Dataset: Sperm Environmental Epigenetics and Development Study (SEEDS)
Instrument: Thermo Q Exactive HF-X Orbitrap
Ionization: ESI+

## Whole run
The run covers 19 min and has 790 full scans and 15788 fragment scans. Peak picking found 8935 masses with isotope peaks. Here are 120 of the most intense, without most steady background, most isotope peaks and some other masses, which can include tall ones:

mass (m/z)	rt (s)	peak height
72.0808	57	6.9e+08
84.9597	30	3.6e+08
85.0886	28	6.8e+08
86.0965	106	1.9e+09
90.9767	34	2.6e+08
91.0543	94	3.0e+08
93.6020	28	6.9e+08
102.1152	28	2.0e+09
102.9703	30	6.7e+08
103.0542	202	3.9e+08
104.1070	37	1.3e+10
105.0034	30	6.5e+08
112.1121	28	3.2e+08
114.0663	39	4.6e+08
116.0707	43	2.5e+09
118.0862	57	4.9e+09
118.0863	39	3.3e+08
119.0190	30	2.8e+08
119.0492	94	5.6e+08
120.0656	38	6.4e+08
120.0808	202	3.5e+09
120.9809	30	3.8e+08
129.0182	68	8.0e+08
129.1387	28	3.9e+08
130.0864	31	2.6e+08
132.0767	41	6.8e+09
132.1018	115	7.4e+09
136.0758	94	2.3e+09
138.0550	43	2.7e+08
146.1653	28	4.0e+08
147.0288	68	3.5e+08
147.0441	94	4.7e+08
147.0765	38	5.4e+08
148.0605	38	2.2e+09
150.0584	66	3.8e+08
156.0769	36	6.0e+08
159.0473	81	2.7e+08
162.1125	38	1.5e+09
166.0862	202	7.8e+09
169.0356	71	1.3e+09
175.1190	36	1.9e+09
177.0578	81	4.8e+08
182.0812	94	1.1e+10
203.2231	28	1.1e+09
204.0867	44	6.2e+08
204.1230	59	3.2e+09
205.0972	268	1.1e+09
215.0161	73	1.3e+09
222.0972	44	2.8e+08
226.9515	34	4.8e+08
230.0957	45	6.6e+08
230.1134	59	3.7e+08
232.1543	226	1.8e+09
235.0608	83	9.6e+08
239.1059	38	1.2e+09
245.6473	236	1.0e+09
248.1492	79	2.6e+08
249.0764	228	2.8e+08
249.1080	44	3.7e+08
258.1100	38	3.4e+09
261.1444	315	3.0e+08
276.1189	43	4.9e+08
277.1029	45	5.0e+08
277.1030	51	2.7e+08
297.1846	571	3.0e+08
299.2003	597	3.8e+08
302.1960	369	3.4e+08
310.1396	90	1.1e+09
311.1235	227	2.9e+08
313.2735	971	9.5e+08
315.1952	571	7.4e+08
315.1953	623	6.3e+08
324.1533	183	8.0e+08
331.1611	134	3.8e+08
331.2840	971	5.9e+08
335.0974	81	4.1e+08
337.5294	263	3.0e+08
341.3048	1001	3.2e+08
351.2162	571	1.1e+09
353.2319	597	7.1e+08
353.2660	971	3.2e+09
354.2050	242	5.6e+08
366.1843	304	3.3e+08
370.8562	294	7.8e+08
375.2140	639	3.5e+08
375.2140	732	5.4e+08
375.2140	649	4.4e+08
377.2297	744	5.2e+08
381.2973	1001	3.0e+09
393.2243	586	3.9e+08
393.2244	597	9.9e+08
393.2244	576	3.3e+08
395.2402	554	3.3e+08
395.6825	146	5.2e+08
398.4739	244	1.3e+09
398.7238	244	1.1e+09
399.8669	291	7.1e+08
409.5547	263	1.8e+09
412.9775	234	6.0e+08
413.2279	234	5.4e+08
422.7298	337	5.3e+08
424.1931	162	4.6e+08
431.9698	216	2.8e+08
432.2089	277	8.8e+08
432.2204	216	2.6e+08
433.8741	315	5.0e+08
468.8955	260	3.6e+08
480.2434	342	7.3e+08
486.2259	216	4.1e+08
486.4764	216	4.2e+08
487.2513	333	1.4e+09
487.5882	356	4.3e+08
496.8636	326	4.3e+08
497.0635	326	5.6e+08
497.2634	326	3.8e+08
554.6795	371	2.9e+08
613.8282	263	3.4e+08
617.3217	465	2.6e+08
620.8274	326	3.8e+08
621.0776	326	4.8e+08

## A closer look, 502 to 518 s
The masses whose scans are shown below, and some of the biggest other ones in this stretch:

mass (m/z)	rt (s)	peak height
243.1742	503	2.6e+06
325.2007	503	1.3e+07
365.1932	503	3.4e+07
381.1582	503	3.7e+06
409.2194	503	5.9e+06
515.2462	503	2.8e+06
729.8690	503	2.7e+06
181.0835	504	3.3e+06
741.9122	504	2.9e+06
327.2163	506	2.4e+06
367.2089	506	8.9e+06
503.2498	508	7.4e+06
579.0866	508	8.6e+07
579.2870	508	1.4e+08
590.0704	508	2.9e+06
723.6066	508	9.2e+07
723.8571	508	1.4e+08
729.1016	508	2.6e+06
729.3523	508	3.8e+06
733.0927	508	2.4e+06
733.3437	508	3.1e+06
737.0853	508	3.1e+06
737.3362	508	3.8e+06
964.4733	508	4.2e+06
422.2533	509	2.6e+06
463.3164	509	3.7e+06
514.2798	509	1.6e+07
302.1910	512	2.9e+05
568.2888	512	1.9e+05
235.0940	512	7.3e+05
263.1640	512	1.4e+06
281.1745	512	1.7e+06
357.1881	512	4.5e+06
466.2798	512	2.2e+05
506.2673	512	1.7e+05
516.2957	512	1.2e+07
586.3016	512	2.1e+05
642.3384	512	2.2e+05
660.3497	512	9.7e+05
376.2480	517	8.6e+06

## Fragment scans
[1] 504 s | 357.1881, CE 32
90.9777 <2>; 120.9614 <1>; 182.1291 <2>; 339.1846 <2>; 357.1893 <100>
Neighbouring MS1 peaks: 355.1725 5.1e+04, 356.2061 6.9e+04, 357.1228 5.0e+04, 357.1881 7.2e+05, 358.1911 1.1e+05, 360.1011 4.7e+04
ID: Ion formula probably C16H30NaO7+. A better scan would help confirm this.

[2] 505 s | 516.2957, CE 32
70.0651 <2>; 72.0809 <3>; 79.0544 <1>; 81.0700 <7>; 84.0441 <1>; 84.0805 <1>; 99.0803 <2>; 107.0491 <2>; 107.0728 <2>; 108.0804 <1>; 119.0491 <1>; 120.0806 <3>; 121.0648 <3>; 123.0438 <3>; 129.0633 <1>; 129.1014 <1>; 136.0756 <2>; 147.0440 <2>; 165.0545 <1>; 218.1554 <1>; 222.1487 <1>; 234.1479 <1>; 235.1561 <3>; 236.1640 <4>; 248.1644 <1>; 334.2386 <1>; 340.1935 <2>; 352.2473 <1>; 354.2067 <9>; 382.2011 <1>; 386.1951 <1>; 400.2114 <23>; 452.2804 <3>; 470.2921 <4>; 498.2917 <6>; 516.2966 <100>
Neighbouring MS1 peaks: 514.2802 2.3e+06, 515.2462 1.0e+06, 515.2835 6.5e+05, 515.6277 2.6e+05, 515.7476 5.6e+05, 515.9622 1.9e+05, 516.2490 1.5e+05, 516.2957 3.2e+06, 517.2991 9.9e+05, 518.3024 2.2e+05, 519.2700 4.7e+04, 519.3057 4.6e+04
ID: C29H42NO7+; most likely C29H41NO7 as [M+H]+. No structure assigned.
Peak formulas, by exact mass: 516.2966: C29H42NO7+ (precursor); 470.2921: C28H40NO5+ (CH2O2 lost); 452.2804: C28H38NO4+ (CH2O2 + H2O lost); 400.2114: C23H30NO5+; 386.1951: C22H28NO5+; 354.2067: C22H28NO3+; 334.2386: C20H32NO3+; 248.1644: C15H22NO2+; 236.1640: C14H22NO2+; 235.1561: C14H21NO2+•; 147.0440: C9H7O2+; 136.0756: C8H10NO+; 123.0438: C7H7O2+; 121.0648: C8H9O+; 120.0806: C8H10N+; 119.0491: C8H7O+; 107.0491: C7H7O+; 99.0803: C6H11O+; 84.0805: C5H10N+; 81.0700: C6H9+; 72.0809: C4H10N+; 70.0651: C4H8N+

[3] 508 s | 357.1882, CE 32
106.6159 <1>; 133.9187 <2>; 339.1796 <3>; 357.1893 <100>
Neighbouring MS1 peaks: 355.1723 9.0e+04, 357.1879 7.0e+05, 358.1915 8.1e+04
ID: Ion formula probably C16H30NaO7+. A better scan would help confirm this.

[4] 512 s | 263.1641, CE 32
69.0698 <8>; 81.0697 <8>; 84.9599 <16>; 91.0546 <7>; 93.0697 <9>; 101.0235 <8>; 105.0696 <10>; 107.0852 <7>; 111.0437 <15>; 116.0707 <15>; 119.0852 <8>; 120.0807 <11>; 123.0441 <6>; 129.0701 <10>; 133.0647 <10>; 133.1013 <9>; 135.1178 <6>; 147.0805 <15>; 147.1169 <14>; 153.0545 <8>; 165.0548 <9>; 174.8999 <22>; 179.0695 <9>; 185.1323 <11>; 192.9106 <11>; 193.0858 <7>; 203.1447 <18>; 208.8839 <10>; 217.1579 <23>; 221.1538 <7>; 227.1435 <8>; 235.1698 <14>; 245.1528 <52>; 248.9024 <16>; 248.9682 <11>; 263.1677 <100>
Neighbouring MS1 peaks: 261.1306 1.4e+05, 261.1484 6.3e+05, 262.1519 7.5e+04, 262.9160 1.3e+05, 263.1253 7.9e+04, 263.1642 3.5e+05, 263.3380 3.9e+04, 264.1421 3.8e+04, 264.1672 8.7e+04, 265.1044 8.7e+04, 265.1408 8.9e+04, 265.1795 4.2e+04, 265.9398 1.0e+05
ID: Losses from the precursor: H2O to 245.1528, CO to 235.1698, 2 H2O to 227.1435, CH2O2 to 217.1579. Fragments with one fitting formula: 153.0545 C8H9O3+, 147.1169 C11H15+, 133.1013 C10H13+, 129.0701 C10H9+, 123.0441 C7H7O2+, 119.0852 C9H11+, 111.0437 C6H7O2+, 107.0852 C8H11+, 105.0696 C8H9+, 101.0235 C4H5O3+, 93.0697 C7H9+, 91.0546 C7H7+, 81.0697 C6H9+, 69.0698 C5H9+.

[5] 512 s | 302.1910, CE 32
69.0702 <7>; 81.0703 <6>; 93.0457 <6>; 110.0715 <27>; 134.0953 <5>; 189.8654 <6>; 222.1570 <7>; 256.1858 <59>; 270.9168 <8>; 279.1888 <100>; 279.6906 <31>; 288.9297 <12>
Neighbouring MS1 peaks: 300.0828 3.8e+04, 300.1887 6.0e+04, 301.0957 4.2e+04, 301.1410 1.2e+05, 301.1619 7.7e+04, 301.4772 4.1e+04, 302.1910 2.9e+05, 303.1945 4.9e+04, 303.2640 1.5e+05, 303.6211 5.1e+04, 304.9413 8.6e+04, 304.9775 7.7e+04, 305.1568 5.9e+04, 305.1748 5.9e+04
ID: Losses from the precursor: CH2O2 to 256.1858. Fragments with one fitting formula: 110.0715 C5H8N3+, 81.0703 C6H9+, 69.0702 C5H9+. Possible markers: 110.0715 (histidine immonium).

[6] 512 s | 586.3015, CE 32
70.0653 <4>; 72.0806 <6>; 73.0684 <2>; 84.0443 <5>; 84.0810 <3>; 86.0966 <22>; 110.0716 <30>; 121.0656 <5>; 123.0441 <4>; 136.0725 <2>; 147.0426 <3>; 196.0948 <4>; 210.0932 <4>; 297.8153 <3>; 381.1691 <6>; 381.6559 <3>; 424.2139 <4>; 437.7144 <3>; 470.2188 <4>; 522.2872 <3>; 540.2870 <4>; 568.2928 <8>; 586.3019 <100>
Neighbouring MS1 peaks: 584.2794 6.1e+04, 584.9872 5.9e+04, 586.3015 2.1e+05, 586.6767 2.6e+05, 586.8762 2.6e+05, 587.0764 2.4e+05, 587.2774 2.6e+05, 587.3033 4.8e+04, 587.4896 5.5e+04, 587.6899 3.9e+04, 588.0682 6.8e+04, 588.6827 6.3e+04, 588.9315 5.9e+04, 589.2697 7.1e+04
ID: Fragments with one fitting formula: 123.0441 C7H7O2+, 110.0716 C5H8N3+, 86.0966 C5H12N+, 84.0810 C5H10N+, 84.0443 C4H6NO+, 72.0806 C4H10N+, 70.0653 C4H8N+. Possible markers: 110.0716 (histidine immonium), 86.0966 (leucine or isoleucine immonium), 84.0443 (glutamate or glutamine fragment). The spectrum may be mixed.

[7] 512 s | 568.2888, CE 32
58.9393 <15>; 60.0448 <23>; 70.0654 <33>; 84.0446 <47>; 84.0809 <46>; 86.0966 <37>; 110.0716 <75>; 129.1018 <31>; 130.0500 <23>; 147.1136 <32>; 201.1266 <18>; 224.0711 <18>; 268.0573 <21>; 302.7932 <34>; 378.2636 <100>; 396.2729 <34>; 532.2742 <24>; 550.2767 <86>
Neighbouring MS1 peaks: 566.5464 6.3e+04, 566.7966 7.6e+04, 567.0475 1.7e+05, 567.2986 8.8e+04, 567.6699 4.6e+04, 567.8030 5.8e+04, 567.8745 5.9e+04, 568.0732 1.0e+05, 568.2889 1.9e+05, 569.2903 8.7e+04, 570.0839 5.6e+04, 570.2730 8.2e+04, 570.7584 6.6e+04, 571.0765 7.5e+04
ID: Fragments with one fitting formula: 130.0500 C5H8NO3+, 110.0716 C5H8N3+, 86.0966 C5H12N+, 84.0809 C5H10N+, 84.0446 C4H6NO+, 70.0654 C4H8N+, 60.0448 C2H6NO+. Possible markers: 110.0716 (histidine immonium), 86.0966 (leucine or isoleucine immonium), 84.0809 (lysine or pipecolate immonium). The spectrum may be mixed.

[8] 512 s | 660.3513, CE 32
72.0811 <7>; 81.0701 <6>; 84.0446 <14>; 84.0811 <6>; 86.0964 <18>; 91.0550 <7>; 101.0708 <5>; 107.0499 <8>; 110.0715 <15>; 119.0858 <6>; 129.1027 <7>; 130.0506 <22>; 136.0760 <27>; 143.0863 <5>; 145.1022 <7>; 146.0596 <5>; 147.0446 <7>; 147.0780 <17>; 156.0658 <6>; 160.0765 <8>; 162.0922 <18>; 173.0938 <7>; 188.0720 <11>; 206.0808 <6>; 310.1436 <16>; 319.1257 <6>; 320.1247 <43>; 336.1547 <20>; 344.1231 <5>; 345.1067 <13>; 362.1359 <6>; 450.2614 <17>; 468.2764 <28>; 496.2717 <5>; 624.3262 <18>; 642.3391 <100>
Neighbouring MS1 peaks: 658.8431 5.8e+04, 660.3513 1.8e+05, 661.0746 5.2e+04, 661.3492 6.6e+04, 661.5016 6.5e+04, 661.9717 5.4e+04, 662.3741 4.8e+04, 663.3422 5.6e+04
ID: Fragments with one fitting formula: 156.0658 C7H10NO3+, 136.0760 C8H10NO+, 129.1027 C6H13N2O+, 119.0858 C9H11+, 110.0715 C5H8N3+, 101.0708 C4H9N2O+, 86.0964 C5H12N+, 84.0811 C5H10N+, 84.0446 C4H6NO+, 81.0701 C6H9+, 72.0811 C4H10N+. Possible markers: 136.0760 (tyrosine immonium), 86.0964 (leucine or isoleucine immonium).

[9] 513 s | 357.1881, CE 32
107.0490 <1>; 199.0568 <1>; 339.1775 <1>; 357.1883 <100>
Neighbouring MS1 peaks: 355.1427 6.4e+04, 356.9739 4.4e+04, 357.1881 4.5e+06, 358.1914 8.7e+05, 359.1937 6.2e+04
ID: Ion formula probably C16H30NaO7+.
Peak formulas, by exact mass: 357.1883: C16H30NaO7+ (precursor); 339.1775: C16H28NaO6+ (H2O lost); 107.0490: C7H7O+

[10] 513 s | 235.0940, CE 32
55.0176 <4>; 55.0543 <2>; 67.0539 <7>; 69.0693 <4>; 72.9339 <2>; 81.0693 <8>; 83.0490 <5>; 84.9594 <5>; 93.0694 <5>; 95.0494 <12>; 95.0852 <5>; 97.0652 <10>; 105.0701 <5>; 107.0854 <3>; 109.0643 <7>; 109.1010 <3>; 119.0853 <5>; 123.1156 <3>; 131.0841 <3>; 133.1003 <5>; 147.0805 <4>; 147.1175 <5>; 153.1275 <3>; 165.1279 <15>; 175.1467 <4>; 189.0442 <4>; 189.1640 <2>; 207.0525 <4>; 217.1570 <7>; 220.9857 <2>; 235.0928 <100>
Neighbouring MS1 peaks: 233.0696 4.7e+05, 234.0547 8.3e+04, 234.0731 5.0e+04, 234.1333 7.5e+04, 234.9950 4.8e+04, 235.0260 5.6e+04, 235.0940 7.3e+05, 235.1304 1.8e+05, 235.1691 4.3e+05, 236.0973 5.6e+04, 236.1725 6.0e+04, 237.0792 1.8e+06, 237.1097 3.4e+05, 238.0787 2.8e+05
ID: Fragments with one fitting formula: 119.0853 C9H11+, 109.1010 C8H13+, 107.0854 C8H11+, 105.0701 C8H9+, 97.0652 C6H9O+, 95.0852 C7H11+, 95.0494 C6H7O+, 93.0694 C7H9+, 83.0490 C5H7O+, 81.0693 C6H9+, 69.0693 C5H9+, 67.0539 C5H7+, 55.0543 C4H7+, 55.0176 C3H3O+.

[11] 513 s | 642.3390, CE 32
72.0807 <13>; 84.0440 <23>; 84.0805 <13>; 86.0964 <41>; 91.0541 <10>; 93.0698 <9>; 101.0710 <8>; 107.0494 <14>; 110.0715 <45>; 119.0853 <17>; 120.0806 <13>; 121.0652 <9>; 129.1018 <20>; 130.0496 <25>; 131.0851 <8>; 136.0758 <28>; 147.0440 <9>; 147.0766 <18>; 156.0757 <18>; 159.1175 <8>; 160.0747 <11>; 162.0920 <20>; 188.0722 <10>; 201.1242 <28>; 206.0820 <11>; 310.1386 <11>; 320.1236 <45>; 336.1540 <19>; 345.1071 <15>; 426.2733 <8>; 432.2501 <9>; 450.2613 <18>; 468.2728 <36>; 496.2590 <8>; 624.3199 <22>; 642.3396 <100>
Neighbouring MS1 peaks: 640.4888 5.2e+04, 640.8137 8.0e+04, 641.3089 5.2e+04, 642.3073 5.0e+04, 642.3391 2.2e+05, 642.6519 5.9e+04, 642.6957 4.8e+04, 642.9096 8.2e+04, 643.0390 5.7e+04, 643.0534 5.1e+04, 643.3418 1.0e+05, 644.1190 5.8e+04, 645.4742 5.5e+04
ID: Ranked ion formulas (unconfirmed): C34H48N3O9+, score 0.09. Fragments with one fitting formula: 159.1175 C12H15+, 147.0766 C5H11N2O3+, 136.0758 C8H10NO+, 131.0851 C10H11+, 130.0496 C5H8NO3+, 121.0652 C8H9O+, 120.0806 C8H10N+, 119.0853 C9H11+, 110.0715 C5H8N3+, 107.0494 C7H7O+, 101.0710 C4H9N2O+, 93.0698 C7H9+, 91.0541 C7H7+, 86.0964 C5H12N+, 84.0805 C5H10N+, 84.0440 C4H6NO+, 72.0807 C4H10N+. Possible markers: 136.0758 (tyrosine immonium), 120.0806 (phenylalanine immonium), 110.0715 (histidine immonium). The spectrum may be mixed.

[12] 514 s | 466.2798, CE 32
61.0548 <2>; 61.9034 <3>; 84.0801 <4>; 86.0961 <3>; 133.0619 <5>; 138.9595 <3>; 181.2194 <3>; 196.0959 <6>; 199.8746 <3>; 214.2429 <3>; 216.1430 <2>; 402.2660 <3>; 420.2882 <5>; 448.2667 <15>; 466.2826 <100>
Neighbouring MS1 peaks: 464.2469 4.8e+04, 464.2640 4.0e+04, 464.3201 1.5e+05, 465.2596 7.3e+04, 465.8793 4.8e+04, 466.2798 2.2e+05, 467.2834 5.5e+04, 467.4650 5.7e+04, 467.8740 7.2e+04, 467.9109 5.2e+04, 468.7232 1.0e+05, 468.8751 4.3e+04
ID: Ion formula probably C25H40NO7+. A better scan would help confirm this.

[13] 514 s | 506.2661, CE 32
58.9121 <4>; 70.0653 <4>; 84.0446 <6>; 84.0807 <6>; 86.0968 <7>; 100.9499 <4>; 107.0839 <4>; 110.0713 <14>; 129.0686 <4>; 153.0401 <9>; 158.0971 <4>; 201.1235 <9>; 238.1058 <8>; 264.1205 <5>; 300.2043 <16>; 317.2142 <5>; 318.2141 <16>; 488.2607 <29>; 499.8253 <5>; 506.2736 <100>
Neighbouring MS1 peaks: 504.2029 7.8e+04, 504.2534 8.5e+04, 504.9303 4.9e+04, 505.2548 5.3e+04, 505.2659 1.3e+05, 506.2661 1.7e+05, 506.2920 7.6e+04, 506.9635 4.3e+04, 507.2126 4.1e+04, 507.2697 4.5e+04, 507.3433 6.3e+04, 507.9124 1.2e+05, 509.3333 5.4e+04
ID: Fragments with one fitting formula: 158.0971 C11H12N+, 110.0713 C5H8N3+, 86.0968 C5H12N+, 84.0807 C5H10N+, 84.0446 C4H6NO+, 70.0653 C4H8N+. Possible markers: 110.0713 (histidine immonium), 86.0968 (leucine or isoleucine immonium), 84.0807 (lysine or pipecolate immonium).

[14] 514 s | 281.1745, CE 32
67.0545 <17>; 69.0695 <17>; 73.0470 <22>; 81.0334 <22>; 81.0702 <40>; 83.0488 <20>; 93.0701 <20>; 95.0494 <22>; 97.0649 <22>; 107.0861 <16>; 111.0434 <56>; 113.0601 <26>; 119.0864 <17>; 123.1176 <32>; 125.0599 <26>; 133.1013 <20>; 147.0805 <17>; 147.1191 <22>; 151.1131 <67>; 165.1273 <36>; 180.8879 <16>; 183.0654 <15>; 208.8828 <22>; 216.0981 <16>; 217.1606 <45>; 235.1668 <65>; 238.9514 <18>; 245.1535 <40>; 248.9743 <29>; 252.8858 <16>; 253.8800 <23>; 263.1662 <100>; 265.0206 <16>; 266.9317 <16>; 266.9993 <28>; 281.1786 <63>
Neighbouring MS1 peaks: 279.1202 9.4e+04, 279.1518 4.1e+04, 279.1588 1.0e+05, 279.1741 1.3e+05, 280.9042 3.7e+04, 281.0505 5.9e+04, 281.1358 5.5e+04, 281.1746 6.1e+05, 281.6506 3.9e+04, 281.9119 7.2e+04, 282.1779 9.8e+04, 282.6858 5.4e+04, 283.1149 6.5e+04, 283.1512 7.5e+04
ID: Losses from the precursor: 2 H2O to 245.1535. Fragments with one fitting formula: 165.1273 C11H17O+, 133.1013 C10H13+, 125.0599 C7H9O2+, 113.0601 C6H9O2+, 107.0861 C8H11+, 97.0649 C6H9O+, 95.0494 C6H7O+, 93.0701 C7H9+, 81.0702 C6H9+, 81.0334 C5H5O+, 69.0695 C5H9+, 67.0545 C5H7+.

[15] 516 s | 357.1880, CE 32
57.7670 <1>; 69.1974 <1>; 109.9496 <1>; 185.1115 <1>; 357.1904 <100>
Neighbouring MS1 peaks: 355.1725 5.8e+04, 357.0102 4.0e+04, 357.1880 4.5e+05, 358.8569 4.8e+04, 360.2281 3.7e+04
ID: Ion formula probably C16H30NaO7+. A better scan would help confirm this.

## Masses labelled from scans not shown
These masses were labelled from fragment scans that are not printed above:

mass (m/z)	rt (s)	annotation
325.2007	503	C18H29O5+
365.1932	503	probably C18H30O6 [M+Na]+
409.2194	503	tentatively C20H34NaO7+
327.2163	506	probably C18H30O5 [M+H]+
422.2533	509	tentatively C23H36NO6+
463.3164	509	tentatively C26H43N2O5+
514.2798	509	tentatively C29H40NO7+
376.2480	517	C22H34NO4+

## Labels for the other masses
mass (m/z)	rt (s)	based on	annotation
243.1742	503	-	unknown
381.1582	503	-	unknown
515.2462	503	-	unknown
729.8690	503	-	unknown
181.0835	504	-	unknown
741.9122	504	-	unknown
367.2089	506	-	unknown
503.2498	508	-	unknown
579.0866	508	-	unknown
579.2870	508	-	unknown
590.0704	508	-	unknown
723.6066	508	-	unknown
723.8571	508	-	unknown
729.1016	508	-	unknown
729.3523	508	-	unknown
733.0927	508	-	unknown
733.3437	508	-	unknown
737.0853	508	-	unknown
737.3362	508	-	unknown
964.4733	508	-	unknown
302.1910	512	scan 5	unknown
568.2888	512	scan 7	unknown
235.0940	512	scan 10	unknown
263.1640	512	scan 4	unknown
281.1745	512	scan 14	unknown
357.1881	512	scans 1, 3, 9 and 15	tentatively C16H30NaO7+
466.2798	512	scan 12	tentatively C25H40NO7+
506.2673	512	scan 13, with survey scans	probably an isotope peak of 505.2658
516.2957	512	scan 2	probably C29H41NO7 [M+H]+
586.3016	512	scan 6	unknown
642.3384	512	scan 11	unknown
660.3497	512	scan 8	unknown